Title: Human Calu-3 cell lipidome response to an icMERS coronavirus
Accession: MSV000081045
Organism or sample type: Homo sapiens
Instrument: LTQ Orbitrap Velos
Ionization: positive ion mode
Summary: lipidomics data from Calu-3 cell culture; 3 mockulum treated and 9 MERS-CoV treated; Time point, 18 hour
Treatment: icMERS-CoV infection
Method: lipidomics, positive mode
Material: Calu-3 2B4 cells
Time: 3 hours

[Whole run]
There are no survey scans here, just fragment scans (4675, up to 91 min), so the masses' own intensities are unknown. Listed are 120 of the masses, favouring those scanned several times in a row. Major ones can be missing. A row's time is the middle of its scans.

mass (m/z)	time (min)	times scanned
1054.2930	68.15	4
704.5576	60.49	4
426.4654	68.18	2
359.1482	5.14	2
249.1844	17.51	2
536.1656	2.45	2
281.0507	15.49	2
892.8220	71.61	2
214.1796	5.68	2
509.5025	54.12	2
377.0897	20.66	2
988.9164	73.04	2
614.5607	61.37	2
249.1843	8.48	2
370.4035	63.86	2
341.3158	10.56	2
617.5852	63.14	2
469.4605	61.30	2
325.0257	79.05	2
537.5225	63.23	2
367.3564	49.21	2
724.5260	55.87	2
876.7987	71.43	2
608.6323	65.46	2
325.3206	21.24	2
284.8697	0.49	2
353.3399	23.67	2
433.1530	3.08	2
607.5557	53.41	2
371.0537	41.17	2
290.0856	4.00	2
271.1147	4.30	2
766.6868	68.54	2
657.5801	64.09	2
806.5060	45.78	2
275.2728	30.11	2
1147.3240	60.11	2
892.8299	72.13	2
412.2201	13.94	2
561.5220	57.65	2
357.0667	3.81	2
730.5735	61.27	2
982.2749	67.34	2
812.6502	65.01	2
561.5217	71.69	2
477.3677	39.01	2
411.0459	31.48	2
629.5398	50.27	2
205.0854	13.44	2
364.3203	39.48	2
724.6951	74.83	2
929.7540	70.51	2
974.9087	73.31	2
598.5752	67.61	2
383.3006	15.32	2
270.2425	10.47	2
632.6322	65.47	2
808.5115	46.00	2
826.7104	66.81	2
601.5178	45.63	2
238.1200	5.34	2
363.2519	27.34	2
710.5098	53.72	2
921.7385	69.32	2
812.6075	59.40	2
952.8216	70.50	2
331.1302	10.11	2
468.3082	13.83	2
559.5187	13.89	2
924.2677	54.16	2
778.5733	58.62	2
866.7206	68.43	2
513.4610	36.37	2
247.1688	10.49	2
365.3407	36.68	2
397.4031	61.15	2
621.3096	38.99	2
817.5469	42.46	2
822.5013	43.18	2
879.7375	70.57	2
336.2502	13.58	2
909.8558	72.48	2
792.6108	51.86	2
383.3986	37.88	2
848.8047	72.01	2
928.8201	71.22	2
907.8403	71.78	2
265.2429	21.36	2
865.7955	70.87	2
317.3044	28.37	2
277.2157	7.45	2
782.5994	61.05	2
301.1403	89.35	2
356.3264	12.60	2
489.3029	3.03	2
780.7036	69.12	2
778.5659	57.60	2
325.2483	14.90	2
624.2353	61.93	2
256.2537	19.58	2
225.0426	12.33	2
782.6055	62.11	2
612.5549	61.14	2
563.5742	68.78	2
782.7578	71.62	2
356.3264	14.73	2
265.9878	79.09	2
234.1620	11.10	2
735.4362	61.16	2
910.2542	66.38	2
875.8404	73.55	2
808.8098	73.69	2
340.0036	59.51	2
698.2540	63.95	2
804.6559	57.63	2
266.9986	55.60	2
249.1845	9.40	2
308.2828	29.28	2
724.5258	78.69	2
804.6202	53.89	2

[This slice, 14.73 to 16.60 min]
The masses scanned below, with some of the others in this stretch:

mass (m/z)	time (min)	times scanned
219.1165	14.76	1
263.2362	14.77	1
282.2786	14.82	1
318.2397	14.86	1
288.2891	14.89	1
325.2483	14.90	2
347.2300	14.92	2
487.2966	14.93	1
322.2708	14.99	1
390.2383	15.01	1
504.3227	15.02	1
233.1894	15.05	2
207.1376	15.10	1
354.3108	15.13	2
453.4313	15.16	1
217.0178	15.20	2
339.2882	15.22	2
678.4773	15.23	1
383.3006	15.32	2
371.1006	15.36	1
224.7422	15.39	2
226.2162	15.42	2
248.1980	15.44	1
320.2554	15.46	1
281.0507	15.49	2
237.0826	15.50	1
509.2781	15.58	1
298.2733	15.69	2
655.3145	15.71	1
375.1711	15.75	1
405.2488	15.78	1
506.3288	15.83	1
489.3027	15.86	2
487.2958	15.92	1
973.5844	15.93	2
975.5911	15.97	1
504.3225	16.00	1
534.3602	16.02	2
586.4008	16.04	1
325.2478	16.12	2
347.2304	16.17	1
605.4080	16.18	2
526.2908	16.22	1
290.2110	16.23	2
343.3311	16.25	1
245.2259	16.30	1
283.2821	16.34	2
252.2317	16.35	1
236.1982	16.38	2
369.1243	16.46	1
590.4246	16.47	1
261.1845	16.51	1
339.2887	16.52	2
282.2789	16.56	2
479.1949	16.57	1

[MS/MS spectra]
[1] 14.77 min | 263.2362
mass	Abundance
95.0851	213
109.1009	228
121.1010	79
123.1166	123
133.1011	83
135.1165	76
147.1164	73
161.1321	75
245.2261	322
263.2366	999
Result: The ion is C18H31O+. (p = 1.00). Likely class: Fatty Acyls.
Peak formulas, by exact mass: 95.0851: C7H11+ (loss of C11H20O) | 109.1009: C8H13+ (loss of C10H18O) | 121.1010: C9H13+ (loss of C9H18O) | 123.1166: C9H15+ (loss of C9H16O) | 133.1011: C10H13+ (loss of C8H18O) | 135.1165: C10H15+ (loss of C8H16O) | 147.1164: C11H15+ (loss of C7H16O) | 161.1321: C12H17+ (loss of C6H14O) | 245.2261: C18H29+ (loss of H2O) | 263.2366: C18H31O+ (precursor)

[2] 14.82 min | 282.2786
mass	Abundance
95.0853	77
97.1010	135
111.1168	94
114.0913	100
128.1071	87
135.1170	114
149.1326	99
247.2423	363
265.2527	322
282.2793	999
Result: A weak lead: FA 18:1 amide, C18H35NO, [M+H]+. (p = 0.61).
Peak formulas, by exact mass: 95.0853: C7H11+ (loss of C11H25NO) | 97.1010: C7H13+ (loss of C11H23NO) | 111.1168: C8H15+ (loss of C10H21NO) | 114.0913: C6H12NO+ (loss of C12H24) | 128.1071: C7H14NO+ (loss of C11H22) | 135.1170: C10H15+ | 149.1326: C11H17+ | 247.2423: C18H31+ (loss of H2O + NH3) | 265.2527: C18H33O+ (loss of NH3) | 282.2793: C18H36NO+ (precursor)

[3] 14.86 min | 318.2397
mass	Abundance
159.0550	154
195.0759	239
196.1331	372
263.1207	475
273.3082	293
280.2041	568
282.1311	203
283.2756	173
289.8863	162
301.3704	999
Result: The ion is C18H33NNaO2+. This ion alone may not settle the call. Much of the strong signal is not assigned to this ion.

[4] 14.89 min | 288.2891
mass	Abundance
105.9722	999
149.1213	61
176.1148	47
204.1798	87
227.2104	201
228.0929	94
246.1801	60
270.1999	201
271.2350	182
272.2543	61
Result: Ion formula probably C17H38NO2+. Much of the strong signal is not assigned to this ion.

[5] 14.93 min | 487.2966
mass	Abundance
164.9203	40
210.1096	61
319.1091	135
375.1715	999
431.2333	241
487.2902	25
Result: [M+H]+ of C29H43O4P; best candidate, uncertain: CC(C)(C)c1cc2c(c(C(C)(C)C)c1)OP(=O)(O)Oc1c(cc(C(C)(C)C)cc1C(C)(C)C)C2. (p = 0.51). Likely class: Organic phosphoric acids and derivatives.
Peak formulas, by exact mass: 319.1091: C17H20O4P+ (loss of C12H24) | 375.1715: C21H28O4P+ (loss of C8H16) | 431.2333: C25H36O4P+ (loss of C4H8)
Chance of each structure for C29H43O4P [M+H]+: CC(C)(C)c1cc2c(c(C(C)(C)C)c1)OP(=O)(O)Oc1c(cc(C(C)(C)C)cc1C(C)(C)C)C2 0.51 | CC(C)(C)c1ccc2c(C(C)(C)C)c1Cc1c(C(C)(C)C)ccc(c1C(C)(C)C)OP(=O)(O)O2 0.04 | COP1(=O)Oc2c(cc(C(C)(C)C)cc2C(C)(C)C)-c2cc(C(C)(C)C)cc(C(C)(C)C)c2O1 0.04 | CC(C)(C)c1cc2c(c(C(C)(C)C)c1)Cc1c(cc(C(C)(C)C)cc1C(C)(C)C)OP(=O)(O)O2 0.04 | not listed 0.37

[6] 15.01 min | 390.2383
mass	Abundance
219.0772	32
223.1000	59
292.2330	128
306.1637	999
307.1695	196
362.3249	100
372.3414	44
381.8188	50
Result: Ion formula probably C21H32N3O4+. This scan alone may not settle the call.

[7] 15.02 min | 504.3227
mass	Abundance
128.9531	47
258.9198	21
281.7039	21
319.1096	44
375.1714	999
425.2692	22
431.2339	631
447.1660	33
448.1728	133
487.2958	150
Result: Ion formula probably C29H47NO4P+. (p = 0.59).
Peak formulas, by exact mass: 319.1096: C17H20O4P+ (loss of C12H27N) | 375.1714: C21H28O4P+ (loss of C8H19N) | 431.2339: C25H36O4P+ (loss of C4H11N) | 487.2958: C29H44O4P+ (loss of NH3)
Chance of each structure for C29H43O4P [M+NH4]+: CC(C)(C)c1cc2c(c(C(C)(C)C)c1)OP(=O)(O)Oc1c(cc(C(C)(C)C)cc1C(C)(C)C)C2 0.47 | not listed 0.53

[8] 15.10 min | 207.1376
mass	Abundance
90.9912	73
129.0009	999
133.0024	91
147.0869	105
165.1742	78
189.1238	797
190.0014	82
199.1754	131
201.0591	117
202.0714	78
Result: Ion formula probably C13H19O2+. Much of the strong signal is not assigned to this ion.

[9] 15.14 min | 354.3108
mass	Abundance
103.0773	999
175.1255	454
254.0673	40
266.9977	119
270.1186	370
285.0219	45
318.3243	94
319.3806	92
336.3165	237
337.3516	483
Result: Likely siloxane background ion. This scan alone may not settle the call. (p = 0.93)

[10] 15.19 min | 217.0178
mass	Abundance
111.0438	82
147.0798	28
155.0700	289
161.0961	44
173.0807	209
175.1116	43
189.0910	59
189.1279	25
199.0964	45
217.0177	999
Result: By mass alone: 111.0438 C6H7O2+. No formula scored well. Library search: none.

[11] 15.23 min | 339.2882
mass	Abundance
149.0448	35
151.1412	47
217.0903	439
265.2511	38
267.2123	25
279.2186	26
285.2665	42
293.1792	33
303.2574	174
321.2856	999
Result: The ion is C21H39O3+. This scan alone may not settle the call. Much of the strong signal is not assigned to this ion.

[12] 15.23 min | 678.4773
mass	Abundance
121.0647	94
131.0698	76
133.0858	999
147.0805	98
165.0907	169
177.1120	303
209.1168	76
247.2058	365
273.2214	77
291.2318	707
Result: [M+NH4]+ of C35H64O11; a weak lead is CCCCCCCCCc1ccc(OCCOCCOCCOCCOCCOCCOCCOCCOCCOCCO)cc1 or something close to it. (p = 0.52).
Peak formulas, by exact mass: 121.0647: C8H9O+ | 131.0698: C6H11O3+ | 133.0858: C6H13O3+ | 147.0805: C10H11O+ | 165.0907: C10H13O2+ | 177.1120: C8H17O4+ | 209.1168: C12H17O3+ | 247.2058: C17H27O+ | 273.2214: C19H29O+ | 291.2318: C19H31O2+
Chance of each structure for C35H64O11 [M+NH4]+: CCCCCCCCCc1ccc(OCCOCCOCCOCCOCCOCCOCCOCCOCCOCCO)cc1 0.34 | CC(C)CC(C)CC(C)c1ccc(OCCOCCOCCOCCOCCOCCOCCOCCOCCOCCO)cc1 0.06 | CCC(C)CCC(CC)c1ccc(OCCOCCOCCOCCOCCOCCOCCOCCOCCOCCO)cc1 0.06 | CCCCCCC(C)(C)c1ccc(OCCOCCOCCOCCOCCOCCOCCOCCOCCOCCO)cc1 0.04 | CC(C)CCCCCCc1ccc(OCCOCCOCCOCCOCCOCCOCCOCCOCCOCCO)cc1 0.03 | not listed 0.47

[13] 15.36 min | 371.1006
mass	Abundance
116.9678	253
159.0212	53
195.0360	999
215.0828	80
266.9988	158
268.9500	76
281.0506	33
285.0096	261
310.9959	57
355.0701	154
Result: Likely siloxane background ion. (p = 0.95)

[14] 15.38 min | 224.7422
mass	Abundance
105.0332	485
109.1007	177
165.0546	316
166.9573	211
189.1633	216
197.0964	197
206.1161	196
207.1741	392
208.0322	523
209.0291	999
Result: No formula scored well. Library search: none.

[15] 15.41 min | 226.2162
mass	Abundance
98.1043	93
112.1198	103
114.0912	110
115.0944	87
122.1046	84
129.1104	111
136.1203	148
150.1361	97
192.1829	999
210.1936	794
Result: The ion is C14H28NO+. This scan alone may not settle the call. Much of the strong signal is not assigned to this ion.

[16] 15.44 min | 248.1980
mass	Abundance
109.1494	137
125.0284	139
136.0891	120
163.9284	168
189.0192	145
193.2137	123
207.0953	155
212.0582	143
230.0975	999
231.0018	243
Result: Ion formula probably C14H27NNaO+. This ion alone may not settle the call. Much of the strong signal is not assigned to this ion.

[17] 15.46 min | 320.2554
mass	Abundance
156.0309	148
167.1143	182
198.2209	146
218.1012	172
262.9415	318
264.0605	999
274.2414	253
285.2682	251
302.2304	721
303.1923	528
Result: Ion formula probably C18H35NNaO2+. This ion alone may not settle the call. Much of the strong signal is not assigned to this ion.

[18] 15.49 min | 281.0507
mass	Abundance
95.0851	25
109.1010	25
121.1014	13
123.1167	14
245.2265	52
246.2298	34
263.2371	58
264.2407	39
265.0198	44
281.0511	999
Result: No formula scored well. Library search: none.

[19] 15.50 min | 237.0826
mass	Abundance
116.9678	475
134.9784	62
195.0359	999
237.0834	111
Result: Likely inorganic or metal-containing ion. (p = 0.93)

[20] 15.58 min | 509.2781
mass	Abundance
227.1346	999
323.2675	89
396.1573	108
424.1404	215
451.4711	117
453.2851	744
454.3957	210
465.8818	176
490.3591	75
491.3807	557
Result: The ion is C29H43NaO4P+. This ion alone may not settle the call. Much of the strong signal is not assigned to this ion.

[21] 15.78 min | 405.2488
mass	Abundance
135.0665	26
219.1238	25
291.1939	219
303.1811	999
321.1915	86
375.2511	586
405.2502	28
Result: Ranked ion formulas (unconfirmed): C21H33N4O4+ 0.37. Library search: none.

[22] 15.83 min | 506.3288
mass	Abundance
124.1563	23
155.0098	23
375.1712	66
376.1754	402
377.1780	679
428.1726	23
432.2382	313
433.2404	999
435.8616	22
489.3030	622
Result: Losses from the precursor: NH3 to 489.3030. No formula scored well. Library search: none.

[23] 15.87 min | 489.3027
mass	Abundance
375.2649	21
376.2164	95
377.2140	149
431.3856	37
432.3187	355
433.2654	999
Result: Ion C29H44O4P+, likely [M+H]+ of C29H43O4P; structure open. What was isolated is the M+2 isotope of that ion. (p = 0.83)

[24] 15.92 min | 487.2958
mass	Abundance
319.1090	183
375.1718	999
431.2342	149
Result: [M+H]+ of C29H43O4P; best candidate, uncertain: CC(C)(C)c1cc2c(c(C(C)(C)C)c1)OP(=O)(O)Oc1c(cc(C(C)(C)C)cc1C(C)(C)C)C2. (p = 0.54).
Peak formulas, by exact mass: 319.1090: C17H20O4P+ (loss of C12H24) | 375.1718: C21H28O4P+ (loss of C8H16) | 431.2342: C25H36O4P+ (loss of C4H8)
Chance of each structure for C29H43O4P [M+H]+: CC(C)(C)c1cc2c(c(C(C)(C)C)c1)OP(=O)(O)Oc1c(cc(C(C)(C)C)cc1C(C)(C)C)C2 0.54 | CC(C)(C)c1ccc2c(C(C)(C)C)c1Cc1c(C(C)(C)C)ccc(c1C(C)(C)C)OP(=O)(O)O2 0.04 | COP1(=O)Oc2c(cc(C(C)(C)C)cc2C(C)(C)C)-c2cc(C(C)(C)C)cc(C(C)(C)C)c2O1 0.04 | CC(C)(C)c1cc2c(c(C(C)(C)C)c1)Cc1c(cc(C(C)(C)C)cc1C(C)(C)C)OP(=O)(O)O2 0.04 | not listed 0.34

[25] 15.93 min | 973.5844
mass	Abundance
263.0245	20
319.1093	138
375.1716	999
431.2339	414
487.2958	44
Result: Ion formula probably C58H87O8P2+. (p = 0.83).
Peak formulas, by exact mass: 319.1093: C17H20O4P+ | 375.1716: C21H28O4P+ | 431.2339: C25H36O4P+

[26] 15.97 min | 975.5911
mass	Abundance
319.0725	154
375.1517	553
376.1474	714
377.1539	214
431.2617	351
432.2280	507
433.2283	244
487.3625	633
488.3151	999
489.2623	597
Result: Ion formula probably C58H87O8P2+. What was isolated is the M+2 isotope of that ion. (p = 0.76)

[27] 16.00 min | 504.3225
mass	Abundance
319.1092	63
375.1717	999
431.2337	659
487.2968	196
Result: Ion formula probably C29H47NO4P+. (p = 0.59).
Peak formulas, by exact mass: 319.1092: C17H20O4P+ (loss of C12H27N) | 375.1717: C21H28O4P+ (loss of C8H19N) | 431.2337: C25H36O4P+ (loss of C4H11N) | 487.2968: C29H44O4P+ (loss of NH3)
Chance of each structure for C29H43O4P [M+NH4]+: CC(C)(C)c1cc2c(c(C(C)(C)C)c1)OP(=O)(O)Oc1c(cc(C(C)(C)C)cc1C(C)(C)C)C2 0.47 | not listed 0.53

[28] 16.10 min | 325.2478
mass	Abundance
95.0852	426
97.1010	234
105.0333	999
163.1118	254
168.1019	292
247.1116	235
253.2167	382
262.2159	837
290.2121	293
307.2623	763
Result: Ion formula probably C18H33N2O3+. This scan alone may not settle the call. (p = 0.79).
Peak formulas, by exact mass: 95.0852: C7H11+ | 97.1010: C7H13+ | 105.0333: C7H5O+ | 163.1118: C11H15O+ (loss of C7H18N2O2) | 168.1019: C9H14NO2+ (loss of C9H19NO) | 253.2167: C16H29O2+ (loss of C2H4N2O) | 262.2159: C17H28NO+ (loss of CH5NO2) | 290.2121: C18H28NO2+ (loss of H2O + NH3)

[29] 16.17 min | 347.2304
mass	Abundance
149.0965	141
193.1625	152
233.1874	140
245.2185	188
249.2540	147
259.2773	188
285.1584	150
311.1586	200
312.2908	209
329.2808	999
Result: Ion formula probably C18H32N2NaO3+. This scan alone may not settle the call. Much of the strong signal is not assigned to this ion.

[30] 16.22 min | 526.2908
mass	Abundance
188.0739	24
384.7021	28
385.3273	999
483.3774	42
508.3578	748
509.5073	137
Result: Ion formula probably C27H45NO7P+. This scan alone may not settle the call. Much of the strong signal is not assigned to this ion.

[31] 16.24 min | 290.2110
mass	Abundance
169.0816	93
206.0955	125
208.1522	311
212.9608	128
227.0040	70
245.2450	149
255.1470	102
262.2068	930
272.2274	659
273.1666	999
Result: The ion is C18H28NO2+. This scan alone may not settle the call. Much of the strong signal is not assigned to this ion.

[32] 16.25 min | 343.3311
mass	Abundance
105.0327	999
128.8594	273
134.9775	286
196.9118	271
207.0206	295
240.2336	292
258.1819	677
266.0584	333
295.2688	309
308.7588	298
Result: Ion formula probably C20H43N2O2+.

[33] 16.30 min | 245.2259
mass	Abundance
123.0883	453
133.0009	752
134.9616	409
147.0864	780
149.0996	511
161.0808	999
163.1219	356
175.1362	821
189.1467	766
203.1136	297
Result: The ion is C18H29+. This scan alone may not settle the call. Much of the strong signal is not assigned to this ion.

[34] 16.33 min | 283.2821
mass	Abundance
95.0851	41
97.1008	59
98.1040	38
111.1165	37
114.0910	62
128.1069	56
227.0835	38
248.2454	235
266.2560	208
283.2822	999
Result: The ion is C18H36NO+. What was isolated is the M+1 isotope of that ion.

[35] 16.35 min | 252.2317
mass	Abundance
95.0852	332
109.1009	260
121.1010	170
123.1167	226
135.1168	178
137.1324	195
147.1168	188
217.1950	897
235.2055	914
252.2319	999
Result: Ion C16H30NO+, likely [M+H]+ of C16H29NO; structure open. (p = 0.85).
Peak formulas, by exact mass: 95.0852: C7H11+ (loss of C9H19NO) | 109.1009: C8H13+ (loss of C8H17NO) | 121.1010: C9H13+ (loss of C7H17NO) | 123.1167: C9H15+ (loss of C7H15NO) | 135.1168: C10H15+ (loss of C6H15NO) | 137.1324: C10H17+ (loss of C6H13NO) | 217.1950: C16H25+ (loss of H2O + NH3) | 235.2055: C16H27O+ (loss of NH3) | 252.2319: C16H30NO+ (precursor)

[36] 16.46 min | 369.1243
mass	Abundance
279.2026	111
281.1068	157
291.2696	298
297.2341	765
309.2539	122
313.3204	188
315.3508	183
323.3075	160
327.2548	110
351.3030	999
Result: Ion formula probably C21H22O4P+. This scan alone may not settle the call. Much of the strong signal is not assigned to this ion.

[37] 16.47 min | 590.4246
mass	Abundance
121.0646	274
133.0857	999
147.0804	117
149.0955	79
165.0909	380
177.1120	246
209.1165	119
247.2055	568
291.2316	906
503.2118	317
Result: [M+NH4]+ of C31H56O9; a weak lead is CCCCCCCCCc1ccc(OCCOCCOCCOCCOCCOCCOCCOCCO)cc1 or something close to it. (p = 0.52).
Peak formulas, by exact mass: 121.0646: C8H9O+ | 147.0804: C10H11O+ | 149.0955: C10H13O+ | 165.0909: C10H13O2+ | 209.1165: C12H17O3+ | 247.2055: C17H27O+ | 291.2316: C19H31O2+
Chance of each structure for C31H56O9 [M+NH4]+: CCCCCCCCCc1ccc(OCCOCCOCCOCCOCCOCCOCCOCCO)cc1 0.48 | CCC(C)CCC(CC)c1ccc(OCCOCCOCCOCCOCCOCCOCCOCCO)cc1 0.04 | CCCCCCC(C)(C)c1ccc(OCCOCCOCCOCCOCCOCCOCCOCCO)cc1 0.04 | CCCCC(CCCC)c1ccc(OCCOCCOCCOCCOCCOCCOCCOCCO)cc1 0.03 | not listed 0.41

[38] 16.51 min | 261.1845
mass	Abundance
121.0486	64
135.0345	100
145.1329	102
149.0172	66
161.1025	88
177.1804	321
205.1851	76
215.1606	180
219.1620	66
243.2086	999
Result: Ion formula probably C17H25O2+. This scan alone may not settle the call. Much of the strong signal is not assigned to this ion.

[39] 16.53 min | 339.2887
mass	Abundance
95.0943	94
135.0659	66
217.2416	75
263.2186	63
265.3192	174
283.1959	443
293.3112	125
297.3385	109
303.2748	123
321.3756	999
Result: The ion is C21H39O3+. This scan alone may not settle the call. Much of the strong signal is not assigned to this ion.

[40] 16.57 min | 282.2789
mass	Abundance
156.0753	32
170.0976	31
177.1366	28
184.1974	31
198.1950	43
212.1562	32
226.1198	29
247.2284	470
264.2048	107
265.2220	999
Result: Ion formula probably C18H36NO+. Much of the strong signal is not assigned to this ion.

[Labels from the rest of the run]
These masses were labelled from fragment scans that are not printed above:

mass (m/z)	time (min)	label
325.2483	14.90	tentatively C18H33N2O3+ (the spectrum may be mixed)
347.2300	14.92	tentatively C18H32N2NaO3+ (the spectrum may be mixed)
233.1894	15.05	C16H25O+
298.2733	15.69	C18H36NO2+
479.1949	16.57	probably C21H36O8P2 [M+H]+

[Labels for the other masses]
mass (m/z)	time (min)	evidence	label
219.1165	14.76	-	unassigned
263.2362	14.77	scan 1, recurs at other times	C18H31O+ (perhaps background, or a peak's tail)
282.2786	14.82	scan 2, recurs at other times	tentatively FA 18:1 amide, C18H35NO [M+H]+, usually a lab contaminant (perhaps background, or a peak's tail)
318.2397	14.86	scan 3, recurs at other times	probably C18H33NNaO2+ (the spectrum may be mixed) (perhaps background, or a peak's tail)
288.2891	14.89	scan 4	tentatively C17H38NO2+ (the spectrum may be mixed)
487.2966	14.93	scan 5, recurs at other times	tentatively CC(C)(C)c1cc2c(c(C(C)(C)C)c1)OP(=O)(O)Oc1c(cc(C(C)(C)C)cc1C(C)(C)C)C2, C29H43O4P [M+H]+, usually a lab contaminant (perhaps background, or a peak's tail)
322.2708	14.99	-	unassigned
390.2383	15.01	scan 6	tentatively C21H32N3O4+
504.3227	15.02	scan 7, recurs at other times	tentatively C29H47NO4P+ (perhaps background, or a peak's tail)
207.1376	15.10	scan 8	tentatively C13H19O2+ (the spectrum may be mixed)
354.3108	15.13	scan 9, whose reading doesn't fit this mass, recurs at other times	unassigned (perhaps background, or a peak's tail)
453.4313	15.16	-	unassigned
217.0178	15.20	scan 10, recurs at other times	unassigned (perhaps background, or a peak's tail)
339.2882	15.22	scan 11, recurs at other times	probably C21H39O3+ (the spectrum may be mixed) (perhaps background, or a peak's tail)
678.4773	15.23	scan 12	tentatively CCCCCCCCCc1ccc(OCCOCCOCCOCCOCCOCCOCCOCCOCCOCCO)cc1 or an isomer, C35H64O11 [M+NH4]+, usually a lab contaminant
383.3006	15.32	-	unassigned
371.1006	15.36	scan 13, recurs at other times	probably a siloxane background ion (perhaps background, or a peak's tail)
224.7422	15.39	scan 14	unassigned
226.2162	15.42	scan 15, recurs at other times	probably C14H28NO+ (the spectrum may be mixed) (perhaps background, or a peak's tail)
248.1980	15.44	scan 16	tentatively C14H27NNaO+ (the spectrum may be mixed)
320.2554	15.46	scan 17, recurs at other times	tentatively C18H35NNaO2+ (the spectrum may be mixed) (perhaps background, or a peak's tail)
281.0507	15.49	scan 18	unassigned
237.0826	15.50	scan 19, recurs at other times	probably an inorganic or metal-containing ion (perhaps background, or a peak's tail)
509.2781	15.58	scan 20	probably C29H43NaO4P+ (the spectrum may be mixed)
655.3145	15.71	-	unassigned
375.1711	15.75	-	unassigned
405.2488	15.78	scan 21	unassigned
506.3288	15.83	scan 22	unassigned
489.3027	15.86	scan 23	perhaps an isotope peak of C29H44O4P+
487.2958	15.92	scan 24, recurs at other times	tentatively CC(C)(C)c1cc2c(c(C(C)(C)C)c1)OP(=O)(O)Oc1c(cc(C(C)(C)C)cc1C(C)(C)C)C2, C29H43O4P [M+H]+, usually a lab contaminant (perhaps background, or a peak's tail)
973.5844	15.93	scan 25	tentatively C58H87O8P2+
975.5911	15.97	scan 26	perhaps an isotope peak of C58H87O8P2+
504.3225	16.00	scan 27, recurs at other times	tentatively C29H47NO4P+ (perhaps background, or a peak's tail)
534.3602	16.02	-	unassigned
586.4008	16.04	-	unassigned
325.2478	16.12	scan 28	tentatively C18H33N2O3+
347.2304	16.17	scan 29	tentatively C18H32N2NaO3+ (the spectrum may be mixed)
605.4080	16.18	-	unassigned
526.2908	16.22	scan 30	tentatively C27H45NO7P+ (the spectrum may be mixed)
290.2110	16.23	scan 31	probably C18H28NO2+ (the spectrum may be mixed)
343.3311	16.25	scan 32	tentatively C20H43N2O2+
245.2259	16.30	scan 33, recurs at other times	probably C18H29+ (the spectrum may be mixed) (perhaps background, or a peak's tail)
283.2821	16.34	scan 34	perhaps an isotope peak of C18H36NO+
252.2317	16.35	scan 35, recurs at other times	probably C16H29NO [M+H]+ (perhaps background, or a peak's tail)
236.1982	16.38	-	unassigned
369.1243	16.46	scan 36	tentatively C21H22O4P+ (the spectrum may be mixed)
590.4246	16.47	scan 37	tentatively CCCCCCCCCc1ccc(OCCOCCOCCOCCOCCOCCOCCOCCO)cc1 or an isomer, C31H56O9 [M+NH4]+, usually a lab contaminant
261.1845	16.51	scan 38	tentatively C17H25O2+ (the spectrum may be mixed)
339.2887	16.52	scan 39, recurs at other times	probably C21H39O3+ (the spectrum may be mixed) (perhaps background, or a peak's tail)
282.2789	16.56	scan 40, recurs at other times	tentatively C18H36NO+ (the spectrum may be mixed) (perhaps background, or a peak's tail)